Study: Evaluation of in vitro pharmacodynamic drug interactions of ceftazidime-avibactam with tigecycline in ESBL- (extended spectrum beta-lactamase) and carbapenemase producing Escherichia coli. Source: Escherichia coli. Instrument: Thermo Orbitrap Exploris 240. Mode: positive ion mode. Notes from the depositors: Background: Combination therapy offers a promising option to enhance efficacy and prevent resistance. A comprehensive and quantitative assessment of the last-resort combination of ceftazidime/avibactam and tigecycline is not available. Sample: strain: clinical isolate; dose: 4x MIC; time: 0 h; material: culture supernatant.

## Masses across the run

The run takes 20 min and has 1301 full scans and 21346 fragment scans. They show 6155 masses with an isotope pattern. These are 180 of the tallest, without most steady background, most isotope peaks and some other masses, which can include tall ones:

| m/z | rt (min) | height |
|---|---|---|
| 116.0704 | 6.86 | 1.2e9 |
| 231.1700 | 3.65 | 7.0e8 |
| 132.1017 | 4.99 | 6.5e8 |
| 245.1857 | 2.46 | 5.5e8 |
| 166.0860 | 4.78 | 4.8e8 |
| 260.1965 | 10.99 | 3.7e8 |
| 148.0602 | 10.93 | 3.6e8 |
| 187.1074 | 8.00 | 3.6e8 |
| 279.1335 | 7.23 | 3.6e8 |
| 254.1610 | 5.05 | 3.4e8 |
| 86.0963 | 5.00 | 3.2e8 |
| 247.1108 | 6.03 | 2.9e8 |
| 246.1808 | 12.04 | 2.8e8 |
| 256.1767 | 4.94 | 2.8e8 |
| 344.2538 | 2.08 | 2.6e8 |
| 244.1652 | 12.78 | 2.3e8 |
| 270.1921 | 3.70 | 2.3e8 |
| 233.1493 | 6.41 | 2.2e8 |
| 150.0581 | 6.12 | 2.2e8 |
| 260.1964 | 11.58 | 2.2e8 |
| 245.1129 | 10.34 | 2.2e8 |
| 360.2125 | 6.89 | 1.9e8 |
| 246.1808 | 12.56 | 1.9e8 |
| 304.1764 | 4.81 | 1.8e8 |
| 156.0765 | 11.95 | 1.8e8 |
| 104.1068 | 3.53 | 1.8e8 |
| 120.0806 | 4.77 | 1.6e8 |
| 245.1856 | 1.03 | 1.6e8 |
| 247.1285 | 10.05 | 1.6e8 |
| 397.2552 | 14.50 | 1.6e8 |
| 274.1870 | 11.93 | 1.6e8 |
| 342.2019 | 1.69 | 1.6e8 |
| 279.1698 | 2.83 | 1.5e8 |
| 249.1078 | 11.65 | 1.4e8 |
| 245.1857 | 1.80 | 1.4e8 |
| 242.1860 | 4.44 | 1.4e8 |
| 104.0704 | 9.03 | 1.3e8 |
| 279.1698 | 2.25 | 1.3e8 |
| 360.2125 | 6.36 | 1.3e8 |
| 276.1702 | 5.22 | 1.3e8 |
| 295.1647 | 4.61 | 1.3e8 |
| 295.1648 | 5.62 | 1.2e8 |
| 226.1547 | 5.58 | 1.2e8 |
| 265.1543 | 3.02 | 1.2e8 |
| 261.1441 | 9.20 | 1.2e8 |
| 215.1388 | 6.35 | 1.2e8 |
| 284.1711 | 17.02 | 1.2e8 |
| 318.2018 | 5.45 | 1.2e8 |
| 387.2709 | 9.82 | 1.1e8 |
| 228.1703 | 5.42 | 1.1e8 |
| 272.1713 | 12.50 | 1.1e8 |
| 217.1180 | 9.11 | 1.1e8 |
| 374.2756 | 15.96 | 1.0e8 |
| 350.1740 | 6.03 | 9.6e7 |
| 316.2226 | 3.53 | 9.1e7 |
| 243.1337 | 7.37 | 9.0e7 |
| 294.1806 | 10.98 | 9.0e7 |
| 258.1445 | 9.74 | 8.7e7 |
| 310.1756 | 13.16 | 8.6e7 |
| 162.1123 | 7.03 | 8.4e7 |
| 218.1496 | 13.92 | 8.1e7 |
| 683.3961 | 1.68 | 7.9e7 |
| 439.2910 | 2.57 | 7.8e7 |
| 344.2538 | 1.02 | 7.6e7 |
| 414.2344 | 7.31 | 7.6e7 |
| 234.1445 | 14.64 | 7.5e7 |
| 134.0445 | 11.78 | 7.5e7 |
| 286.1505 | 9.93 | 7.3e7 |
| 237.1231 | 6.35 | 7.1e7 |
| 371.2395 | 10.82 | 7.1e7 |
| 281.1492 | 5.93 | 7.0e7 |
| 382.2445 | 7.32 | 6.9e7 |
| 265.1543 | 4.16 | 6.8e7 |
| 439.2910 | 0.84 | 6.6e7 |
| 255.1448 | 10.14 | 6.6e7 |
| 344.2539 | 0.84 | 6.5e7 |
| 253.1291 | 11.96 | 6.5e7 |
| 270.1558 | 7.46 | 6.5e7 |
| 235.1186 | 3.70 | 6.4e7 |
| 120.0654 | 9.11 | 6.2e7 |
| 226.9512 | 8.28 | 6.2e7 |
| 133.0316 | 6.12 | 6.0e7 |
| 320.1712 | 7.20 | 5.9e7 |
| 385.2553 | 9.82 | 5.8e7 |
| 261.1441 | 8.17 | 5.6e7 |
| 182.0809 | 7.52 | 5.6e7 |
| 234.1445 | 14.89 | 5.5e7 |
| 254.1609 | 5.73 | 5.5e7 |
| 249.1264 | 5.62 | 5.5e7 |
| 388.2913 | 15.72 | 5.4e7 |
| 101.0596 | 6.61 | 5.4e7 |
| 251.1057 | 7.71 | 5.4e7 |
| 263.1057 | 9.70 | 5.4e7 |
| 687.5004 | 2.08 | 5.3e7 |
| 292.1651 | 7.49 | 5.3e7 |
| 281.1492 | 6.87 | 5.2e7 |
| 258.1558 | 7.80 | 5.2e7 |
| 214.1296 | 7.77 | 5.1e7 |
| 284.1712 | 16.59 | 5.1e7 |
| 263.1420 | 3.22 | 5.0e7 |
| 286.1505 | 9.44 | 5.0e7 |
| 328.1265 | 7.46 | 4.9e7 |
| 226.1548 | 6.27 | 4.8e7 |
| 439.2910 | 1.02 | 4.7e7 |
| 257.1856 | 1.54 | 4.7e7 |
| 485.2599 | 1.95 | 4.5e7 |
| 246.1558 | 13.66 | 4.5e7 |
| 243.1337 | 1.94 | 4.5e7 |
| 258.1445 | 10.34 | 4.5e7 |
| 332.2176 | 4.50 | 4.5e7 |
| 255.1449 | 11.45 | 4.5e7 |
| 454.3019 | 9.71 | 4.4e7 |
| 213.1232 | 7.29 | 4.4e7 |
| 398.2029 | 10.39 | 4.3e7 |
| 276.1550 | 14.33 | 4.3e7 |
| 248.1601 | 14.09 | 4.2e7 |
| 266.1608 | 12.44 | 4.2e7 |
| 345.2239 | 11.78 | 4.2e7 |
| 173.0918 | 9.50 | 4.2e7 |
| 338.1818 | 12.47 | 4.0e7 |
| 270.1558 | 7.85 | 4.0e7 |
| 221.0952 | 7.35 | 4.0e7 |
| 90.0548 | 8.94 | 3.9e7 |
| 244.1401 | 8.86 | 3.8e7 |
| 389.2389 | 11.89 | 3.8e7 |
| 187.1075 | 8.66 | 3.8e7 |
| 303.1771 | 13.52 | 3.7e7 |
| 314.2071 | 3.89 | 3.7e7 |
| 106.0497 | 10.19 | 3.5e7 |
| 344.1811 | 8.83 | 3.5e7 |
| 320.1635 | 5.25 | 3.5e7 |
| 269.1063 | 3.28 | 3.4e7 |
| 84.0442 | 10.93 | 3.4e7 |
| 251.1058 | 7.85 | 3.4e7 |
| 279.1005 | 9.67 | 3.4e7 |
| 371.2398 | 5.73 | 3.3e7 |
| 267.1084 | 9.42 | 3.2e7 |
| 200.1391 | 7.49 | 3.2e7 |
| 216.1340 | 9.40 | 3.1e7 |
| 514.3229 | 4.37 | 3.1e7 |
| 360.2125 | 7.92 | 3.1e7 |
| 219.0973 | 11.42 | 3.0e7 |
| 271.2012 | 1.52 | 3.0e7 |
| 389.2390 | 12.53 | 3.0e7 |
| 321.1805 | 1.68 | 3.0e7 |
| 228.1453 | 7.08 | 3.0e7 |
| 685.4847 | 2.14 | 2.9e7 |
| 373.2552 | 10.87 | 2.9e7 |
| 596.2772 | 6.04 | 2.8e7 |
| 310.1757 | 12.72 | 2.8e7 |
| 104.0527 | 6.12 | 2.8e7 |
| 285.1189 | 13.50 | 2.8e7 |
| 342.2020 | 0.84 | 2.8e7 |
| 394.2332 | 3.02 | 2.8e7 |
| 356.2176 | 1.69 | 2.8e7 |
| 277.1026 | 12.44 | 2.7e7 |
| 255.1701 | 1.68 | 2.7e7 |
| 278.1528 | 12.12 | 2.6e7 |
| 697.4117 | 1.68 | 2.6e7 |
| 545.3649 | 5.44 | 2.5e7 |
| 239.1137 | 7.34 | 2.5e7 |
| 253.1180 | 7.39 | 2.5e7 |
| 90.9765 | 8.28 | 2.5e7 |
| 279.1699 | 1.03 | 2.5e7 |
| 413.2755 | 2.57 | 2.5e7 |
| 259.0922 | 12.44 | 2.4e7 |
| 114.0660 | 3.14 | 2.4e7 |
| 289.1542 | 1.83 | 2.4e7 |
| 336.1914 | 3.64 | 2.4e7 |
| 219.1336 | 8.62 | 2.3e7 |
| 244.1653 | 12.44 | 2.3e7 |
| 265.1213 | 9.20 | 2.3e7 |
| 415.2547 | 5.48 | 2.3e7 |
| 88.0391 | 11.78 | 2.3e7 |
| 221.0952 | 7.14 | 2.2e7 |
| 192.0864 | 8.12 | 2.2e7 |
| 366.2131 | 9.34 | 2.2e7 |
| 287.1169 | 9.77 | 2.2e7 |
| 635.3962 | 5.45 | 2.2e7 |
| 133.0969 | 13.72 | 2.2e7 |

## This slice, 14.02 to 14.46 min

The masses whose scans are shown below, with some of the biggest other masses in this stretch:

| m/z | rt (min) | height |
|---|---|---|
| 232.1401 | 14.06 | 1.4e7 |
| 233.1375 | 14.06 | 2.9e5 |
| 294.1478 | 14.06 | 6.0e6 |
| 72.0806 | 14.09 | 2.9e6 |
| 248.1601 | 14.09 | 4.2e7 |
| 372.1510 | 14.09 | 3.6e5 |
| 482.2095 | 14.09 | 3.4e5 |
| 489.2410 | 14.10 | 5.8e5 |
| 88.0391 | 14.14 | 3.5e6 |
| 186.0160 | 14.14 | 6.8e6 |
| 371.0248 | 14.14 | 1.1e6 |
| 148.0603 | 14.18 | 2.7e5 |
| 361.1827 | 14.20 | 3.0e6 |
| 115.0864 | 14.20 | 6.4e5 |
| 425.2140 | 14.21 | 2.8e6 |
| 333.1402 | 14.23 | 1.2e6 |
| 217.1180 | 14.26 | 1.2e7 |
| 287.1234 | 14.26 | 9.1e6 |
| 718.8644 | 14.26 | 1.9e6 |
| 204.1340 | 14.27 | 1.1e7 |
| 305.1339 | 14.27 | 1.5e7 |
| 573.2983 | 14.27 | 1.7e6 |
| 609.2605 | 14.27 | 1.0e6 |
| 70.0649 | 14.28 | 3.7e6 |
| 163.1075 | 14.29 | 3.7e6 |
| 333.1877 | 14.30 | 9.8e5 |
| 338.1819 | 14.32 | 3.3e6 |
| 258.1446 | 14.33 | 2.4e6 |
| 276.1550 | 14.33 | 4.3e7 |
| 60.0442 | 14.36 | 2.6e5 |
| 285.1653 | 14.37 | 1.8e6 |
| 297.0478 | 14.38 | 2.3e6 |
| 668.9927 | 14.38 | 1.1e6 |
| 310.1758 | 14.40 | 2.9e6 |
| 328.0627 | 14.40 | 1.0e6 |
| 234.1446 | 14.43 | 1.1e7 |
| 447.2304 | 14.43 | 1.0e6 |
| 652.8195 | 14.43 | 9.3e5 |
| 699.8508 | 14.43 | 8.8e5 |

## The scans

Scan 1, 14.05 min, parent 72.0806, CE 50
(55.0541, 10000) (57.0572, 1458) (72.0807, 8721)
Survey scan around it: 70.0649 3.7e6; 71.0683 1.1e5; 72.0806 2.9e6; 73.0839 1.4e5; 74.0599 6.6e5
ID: The ion is C4H10N+. Possibly formed in the source.
Peak formulas, by exact mass:
- 55.0541 C4H7+ (NH3 lost)
- 72.0807 precursor

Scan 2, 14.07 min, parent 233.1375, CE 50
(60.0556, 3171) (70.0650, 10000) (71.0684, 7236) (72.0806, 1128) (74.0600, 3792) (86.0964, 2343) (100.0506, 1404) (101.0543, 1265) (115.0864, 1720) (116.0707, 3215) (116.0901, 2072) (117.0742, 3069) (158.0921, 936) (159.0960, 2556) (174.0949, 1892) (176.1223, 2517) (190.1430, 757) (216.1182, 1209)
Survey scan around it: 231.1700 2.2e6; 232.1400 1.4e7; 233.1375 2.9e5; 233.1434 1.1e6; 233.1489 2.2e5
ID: Fragments with one fitting formula: 158.0921 C6H12N3O2+, 115.0864 C5H11N2O+, 100.0506 C3H6N3O+, 86.0964 C5H12N+, 74.0600 C3H8NO+, 72.0806 C4H10N+, 70.0650 C4H8N+. The spectrum may be mixed.

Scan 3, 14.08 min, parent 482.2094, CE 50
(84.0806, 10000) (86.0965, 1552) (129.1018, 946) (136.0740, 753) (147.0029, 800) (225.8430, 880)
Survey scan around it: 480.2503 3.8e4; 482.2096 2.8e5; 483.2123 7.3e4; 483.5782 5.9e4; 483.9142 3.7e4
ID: Fragments with one fitting formula: 129.1018 C6H13N2O+, 86.0965 C5H12N+, 84.0806 C5H10N+.

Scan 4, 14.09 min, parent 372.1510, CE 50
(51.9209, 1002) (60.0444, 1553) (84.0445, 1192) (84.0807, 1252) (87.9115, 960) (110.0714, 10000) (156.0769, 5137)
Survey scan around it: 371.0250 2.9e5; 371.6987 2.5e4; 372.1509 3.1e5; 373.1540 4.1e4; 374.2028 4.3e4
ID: [M+H]+ of C14H21N5O7; a weak lead is NC(CO)C(=O)NC(CCC(=O)O)C(=O)NC(Cc1cnc[nH]1)C(=O)O or something close to it.
Peak formulas, by exact mass:
- 60.0444 C2H6NO+
- 84.0445 C4H6NO+
- 84.0807 C5H10N+
- 110.0714 C5H8N3+
- 156.0769 C6H10N3O2+
Chance of each structure for C14H21N5O7 [M+H]+:
- NC(CO)C(=O)NC(CCC(=O)O)C(=O)NC(Cc1cnc[nH]1)C(=O)O, p=25%
- other, p=75%

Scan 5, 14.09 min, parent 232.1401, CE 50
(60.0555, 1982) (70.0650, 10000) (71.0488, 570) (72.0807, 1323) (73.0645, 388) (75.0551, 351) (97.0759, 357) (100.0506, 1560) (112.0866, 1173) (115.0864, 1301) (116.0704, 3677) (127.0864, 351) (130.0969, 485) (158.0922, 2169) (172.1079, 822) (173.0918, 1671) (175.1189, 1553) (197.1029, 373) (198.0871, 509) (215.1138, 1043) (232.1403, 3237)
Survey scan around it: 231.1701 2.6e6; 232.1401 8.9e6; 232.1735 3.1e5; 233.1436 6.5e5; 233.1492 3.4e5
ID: [M+H]+ of C8H17N5O3; a weak lead is Gly-Arg, N=C(N)NCCCC(NC(=O)CN)C(=O)O or something close to it. Likely class: Carboxylic acids and derivatives.
Peak formulas, by exact mass:
- 70.0650 C4H8N+
- 71.0488 C4H7O+
- 72.0807 C4H10N+
- 100.0506 C3H6N3O+
- 112.0866 C5H10N3+
- 115.0864 C5H11N2O+
- 116.0704 C5H10NO2+
- 130.0969 C5H12N3O+
- 158.0922 C6H12N3O2+ (C2H6N2O lost)
- 172.1079 C7H14N3O2+ (CH4N2O lost)
- 173.0918 C7H13N2O3+ (CH5N3 lost)
- 175.1189 C6H15N4O2+ (C2H3NO lost)
- 215.1138 C8H15N4O3+ (NH3 lost)
- 232.1403 precursor

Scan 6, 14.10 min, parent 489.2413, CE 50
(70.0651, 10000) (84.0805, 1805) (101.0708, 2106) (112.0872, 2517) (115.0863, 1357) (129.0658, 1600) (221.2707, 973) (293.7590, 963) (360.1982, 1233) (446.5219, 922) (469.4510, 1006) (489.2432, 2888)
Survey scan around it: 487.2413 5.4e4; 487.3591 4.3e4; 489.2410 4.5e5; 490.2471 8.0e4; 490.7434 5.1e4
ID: Likely formula C18H32N8O8 ([M+H]+, ion C18H33N8O8+).
Peak formulas, by exact mass:
- 70.0651 C4H8N+
- 84.0805 C5H10N+
- 101.0708 C4H9N2O+
- 112.0872 C5H10N3+
- 115.0863 C5H11N2O+
- 129.0658 C5H9N2O2+
- 360.1982 C13H26N7O5+
- 489.2432 precursor

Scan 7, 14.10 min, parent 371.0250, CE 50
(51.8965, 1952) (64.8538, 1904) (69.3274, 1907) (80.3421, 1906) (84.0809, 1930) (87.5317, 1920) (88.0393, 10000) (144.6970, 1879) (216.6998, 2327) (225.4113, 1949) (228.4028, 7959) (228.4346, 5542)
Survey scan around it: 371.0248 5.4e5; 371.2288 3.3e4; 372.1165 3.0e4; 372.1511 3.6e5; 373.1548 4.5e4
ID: Best ion formula, uncertain: C6H17N2O12P2+. Another ion of the same compound would help confirm this. Some main peaks are unassigned, so the spectrum may be mixed.

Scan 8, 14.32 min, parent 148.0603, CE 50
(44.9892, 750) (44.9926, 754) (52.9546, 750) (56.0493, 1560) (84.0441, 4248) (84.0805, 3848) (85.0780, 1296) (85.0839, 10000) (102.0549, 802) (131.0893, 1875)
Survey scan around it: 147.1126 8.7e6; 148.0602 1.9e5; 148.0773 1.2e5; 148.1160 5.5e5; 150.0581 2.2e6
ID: The ion is C5H10NO4+. Possibly formed in the source. Some main peaks are unassigned, so the spectrum may be mixed. The spectrum may be mixed.

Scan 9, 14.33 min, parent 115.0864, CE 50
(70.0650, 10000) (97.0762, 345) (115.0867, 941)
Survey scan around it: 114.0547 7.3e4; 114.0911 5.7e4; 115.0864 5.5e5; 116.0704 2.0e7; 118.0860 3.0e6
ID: The ion is C5H11N2O+. Likely class: Carboxylic acids and derivatives.
Peak formulas, by exact mass:
- 70.0650 C4H8N+ (CH3NO lost)
- 115.0867 precursor
Chance of each structure:
- 3-aminopiperidin-2-one, NC1CCCNC1=O as [M+H]+, p=27%
- Ornithine, NCCCC(N)C(=O)O as [M+H-H2O]+, p=27%
- prolinamide, NC(=O)C1CCCN1 as [M+H]+, p=7%
- other, p=39%

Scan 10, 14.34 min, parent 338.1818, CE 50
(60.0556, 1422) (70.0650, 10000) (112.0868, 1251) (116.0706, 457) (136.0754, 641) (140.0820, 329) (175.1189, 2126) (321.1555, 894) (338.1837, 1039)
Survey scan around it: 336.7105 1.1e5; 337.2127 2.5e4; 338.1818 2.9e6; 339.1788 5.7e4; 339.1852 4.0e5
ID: [M+H]+ of C15H23N5O4; a weak lead is Arginyltyrosine, N=C(N)NCCCC(N)C(=O)NC(Cc1ccc(O)cc1)C(=O)O or something close to it. Likely class: Carboxylic acids and derivatives.
Peak formulas, by exact mass:
- 70.0650 C4H8N+
- 112.0868 C5H10N3+
- 116.0706 C5H10NO2+
- 136.0754 C8H10NO+
- 175.1189 C6H15N4O2+
- 321.1555 C15H21N4O4+ (NH3 lost)
- 338.1837 precursor
Chance of each structure for C15H23N5O4 [M+H]+:
- Arginyltyrosine, N=C(N)NCCCC(N)C(=O)NC(Cc1ccc(O)cc1)C(=O)O, p=13%
- Kyotorphin, N=C(N)NCCCC(NC(=O)C(N)Cc1ccc(O)cc1)C(=O)O, p=10%
- other, p=77%

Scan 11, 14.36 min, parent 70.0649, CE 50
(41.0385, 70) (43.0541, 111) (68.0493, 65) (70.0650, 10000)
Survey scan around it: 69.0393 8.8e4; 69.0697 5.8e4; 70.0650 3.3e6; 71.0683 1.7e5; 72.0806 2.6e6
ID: The ion is C4H8N+. Possibly formed in the source.
Peak formulas, by exact mass:
- 41.0385 C3H5+ (CH3N lost)
- 43.0541 C3H7+ (HCN lost)
- 70.0650 precursor

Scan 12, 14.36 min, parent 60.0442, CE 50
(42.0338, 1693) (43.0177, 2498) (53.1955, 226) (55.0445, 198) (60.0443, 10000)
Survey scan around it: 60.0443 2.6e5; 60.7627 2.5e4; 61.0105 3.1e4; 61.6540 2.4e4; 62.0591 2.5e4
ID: The ion is C2H6NO+. Possibly formed in the source.
Peak formulas, by exact mass:
- 42.0338 C2H4N+ (H2O lost)
- 43.0177 C2H3O+ (NH3 lost)
- 60.0443 precursor

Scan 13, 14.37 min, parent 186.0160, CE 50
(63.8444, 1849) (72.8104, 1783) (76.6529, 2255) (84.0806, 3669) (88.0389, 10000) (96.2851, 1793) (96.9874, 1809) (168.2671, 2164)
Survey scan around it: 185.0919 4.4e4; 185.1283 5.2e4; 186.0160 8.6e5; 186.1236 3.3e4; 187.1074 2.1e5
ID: Likely formula C3H8NO6P ([M+H]+, ion C3H9NO6P+). Some main peaks are unassigned, so the spectrum may be mixed.

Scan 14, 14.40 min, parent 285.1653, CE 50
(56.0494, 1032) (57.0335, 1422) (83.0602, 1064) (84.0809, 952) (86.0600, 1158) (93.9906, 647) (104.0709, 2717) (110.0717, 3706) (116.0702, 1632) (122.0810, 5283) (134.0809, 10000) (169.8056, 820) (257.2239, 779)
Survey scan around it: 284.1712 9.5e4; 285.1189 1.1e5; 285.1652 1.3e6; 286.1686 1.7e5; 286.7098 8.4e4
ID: Likely formula C10H24N2O7 ([M+H]+, ion C10H25N2O7+).
Peak formulas, by exact mass:
- 56.0494 C3H6N+
- 57.0335 C3H5O+
- 83.0602 C4H7N2+
- 84.0809 C5H10N+
- 86.0600 C4H8NO+
- 104.0709 C4H10NO2+
- 116.0702 C5H10NO2+
- 122.0810 C4H12NO3+
- 134.0809 C5H12NO3+
Chance of each structure for C10H24N2O7 [M+H]+:
- OCC(CO)(CO)NCOCNC(CO)(CO)CO (in silico), p=13%
- other, p=87%

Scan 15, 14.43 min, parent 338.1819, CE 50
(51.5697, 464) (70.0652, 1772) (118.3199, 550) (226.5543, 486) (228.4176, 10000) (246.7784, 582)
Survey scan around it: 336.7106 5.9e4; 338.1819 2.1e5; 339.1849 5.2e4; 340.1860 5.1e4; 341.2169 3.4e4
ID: The ion is C15H24N5O4+. A better scan would help confirm this. Some main peaks are unassigned, so the spectrum may be mixed.

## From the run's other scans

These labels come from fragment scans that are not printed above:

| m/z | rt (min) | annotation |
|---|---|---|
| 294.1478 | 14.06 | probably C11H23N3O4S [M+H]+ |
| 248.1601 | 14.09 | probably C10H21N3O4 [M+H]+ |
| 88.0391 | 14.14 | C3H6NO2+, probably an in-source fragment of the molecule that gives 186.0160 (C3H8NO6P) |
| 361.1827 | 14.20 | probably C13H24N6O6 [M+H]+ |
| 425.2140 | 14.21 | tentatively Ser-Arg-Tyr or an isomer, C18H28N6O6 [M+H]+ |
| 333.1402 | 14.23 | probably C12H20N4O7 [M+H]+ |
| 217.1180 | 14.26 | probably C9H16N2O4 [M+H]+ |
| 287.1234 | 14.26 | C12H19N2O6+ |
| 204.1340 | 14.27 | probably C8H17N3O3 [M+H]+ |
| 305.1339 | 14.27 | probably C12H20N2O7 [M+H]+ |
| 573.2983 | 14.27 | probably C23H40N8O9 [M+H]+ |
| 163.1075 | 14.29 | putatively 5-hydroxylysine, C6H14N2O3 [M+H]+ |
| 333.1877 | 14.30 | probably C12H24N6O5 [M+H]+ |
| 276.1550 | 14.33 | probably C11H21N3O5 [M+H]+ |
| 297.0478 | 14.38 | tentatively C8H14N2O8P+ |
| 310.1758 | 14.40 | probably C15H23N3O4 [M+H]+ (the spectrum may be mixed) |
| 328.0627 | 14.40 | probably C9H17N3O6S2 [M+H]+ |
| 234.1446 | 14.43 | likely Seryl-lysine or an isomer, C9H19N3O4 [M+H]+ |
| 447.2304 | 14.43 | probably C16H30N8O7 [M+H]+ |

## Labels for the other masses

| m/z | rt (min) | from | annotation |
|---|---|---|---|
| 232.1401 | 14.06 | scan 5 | tentatively Gly-Arg or an isomer, C8H17N5O3 [M+H]+ |
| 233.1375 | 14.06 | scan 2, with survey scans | probably an isotope peak of 232.1401 |
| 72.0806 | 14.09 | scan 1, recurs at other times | C4H10N+ (perhaps background, or a peak's tail) |
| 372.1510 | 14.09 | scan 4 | tentatively NC(CO)C(=O)NC(CCC(=O)O)C(=O)NC(Cc1cnc[nH]1)C(=O)O or an isomer, C14H21N5O7 [M+H]+ |
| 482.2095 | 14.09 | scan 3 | not assigned |
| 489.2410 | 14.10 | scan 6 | probably C18H32N8O8 [M+H]+ |
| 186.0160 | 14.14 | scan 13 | probably C3H8NO6P [M+H]+ (the spectrum may be mixed) |
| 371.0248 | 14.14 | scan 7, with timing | probably [2M+H]+ of the molecule that gives 186.0160 (C3H8NO6P) |
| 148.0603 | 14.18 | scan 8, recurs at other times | probably C5H10NO4+ (the spectrum may be mixed) (perhaps background, or a peak's tail) |
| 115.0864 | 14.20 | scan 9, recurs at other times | C5H11N2O+ (perhaps background, or a peak's tail) |
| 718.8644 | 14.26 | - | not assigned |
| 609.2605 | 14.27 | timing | probably [2M+H]+ of the molecule that gives 305.1339 (C12H20N2O7) |
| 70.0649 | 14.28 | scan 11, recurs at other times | C4H8N+ (perhaps background, or a peak's tail) |
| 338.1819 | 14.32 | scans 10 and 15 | tentatively Arginyltyrosine or an isomer, C15H23N5O4 [M+H]+ |
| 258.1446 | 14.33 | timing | probably [M+H-H2O]+ of the molecule that gives 276.1550 (C11H21N3O5) |
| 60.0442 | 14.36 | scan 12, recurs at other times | C2H6NO+ (perhaps background, or a peak's tail) |
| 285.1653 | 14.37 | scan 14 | probably C10H24N2O7 [M+H]+ |
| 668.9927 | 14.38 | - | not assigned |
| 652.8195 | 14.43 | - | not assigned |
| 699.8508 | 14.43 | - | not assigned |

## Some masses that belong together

- At 14.14 min, 3 masses probably come from one molecule, C3H8NO6P: 186.0160 [M+H]+, 371.0248 [2M+H]+ and 88.0391 fragment.
- At 14.27 min, 2 masses probably come from one molecule, C12H20N2O7: 305.1339 [M+H]+ and 609.2605 [2M+H]+.
- At 14.33 min, 2 masses probably come from one molecule, C11H21N3O5: 276.1550 [M+H]+ and 258.1446 [M+H-H2O]+.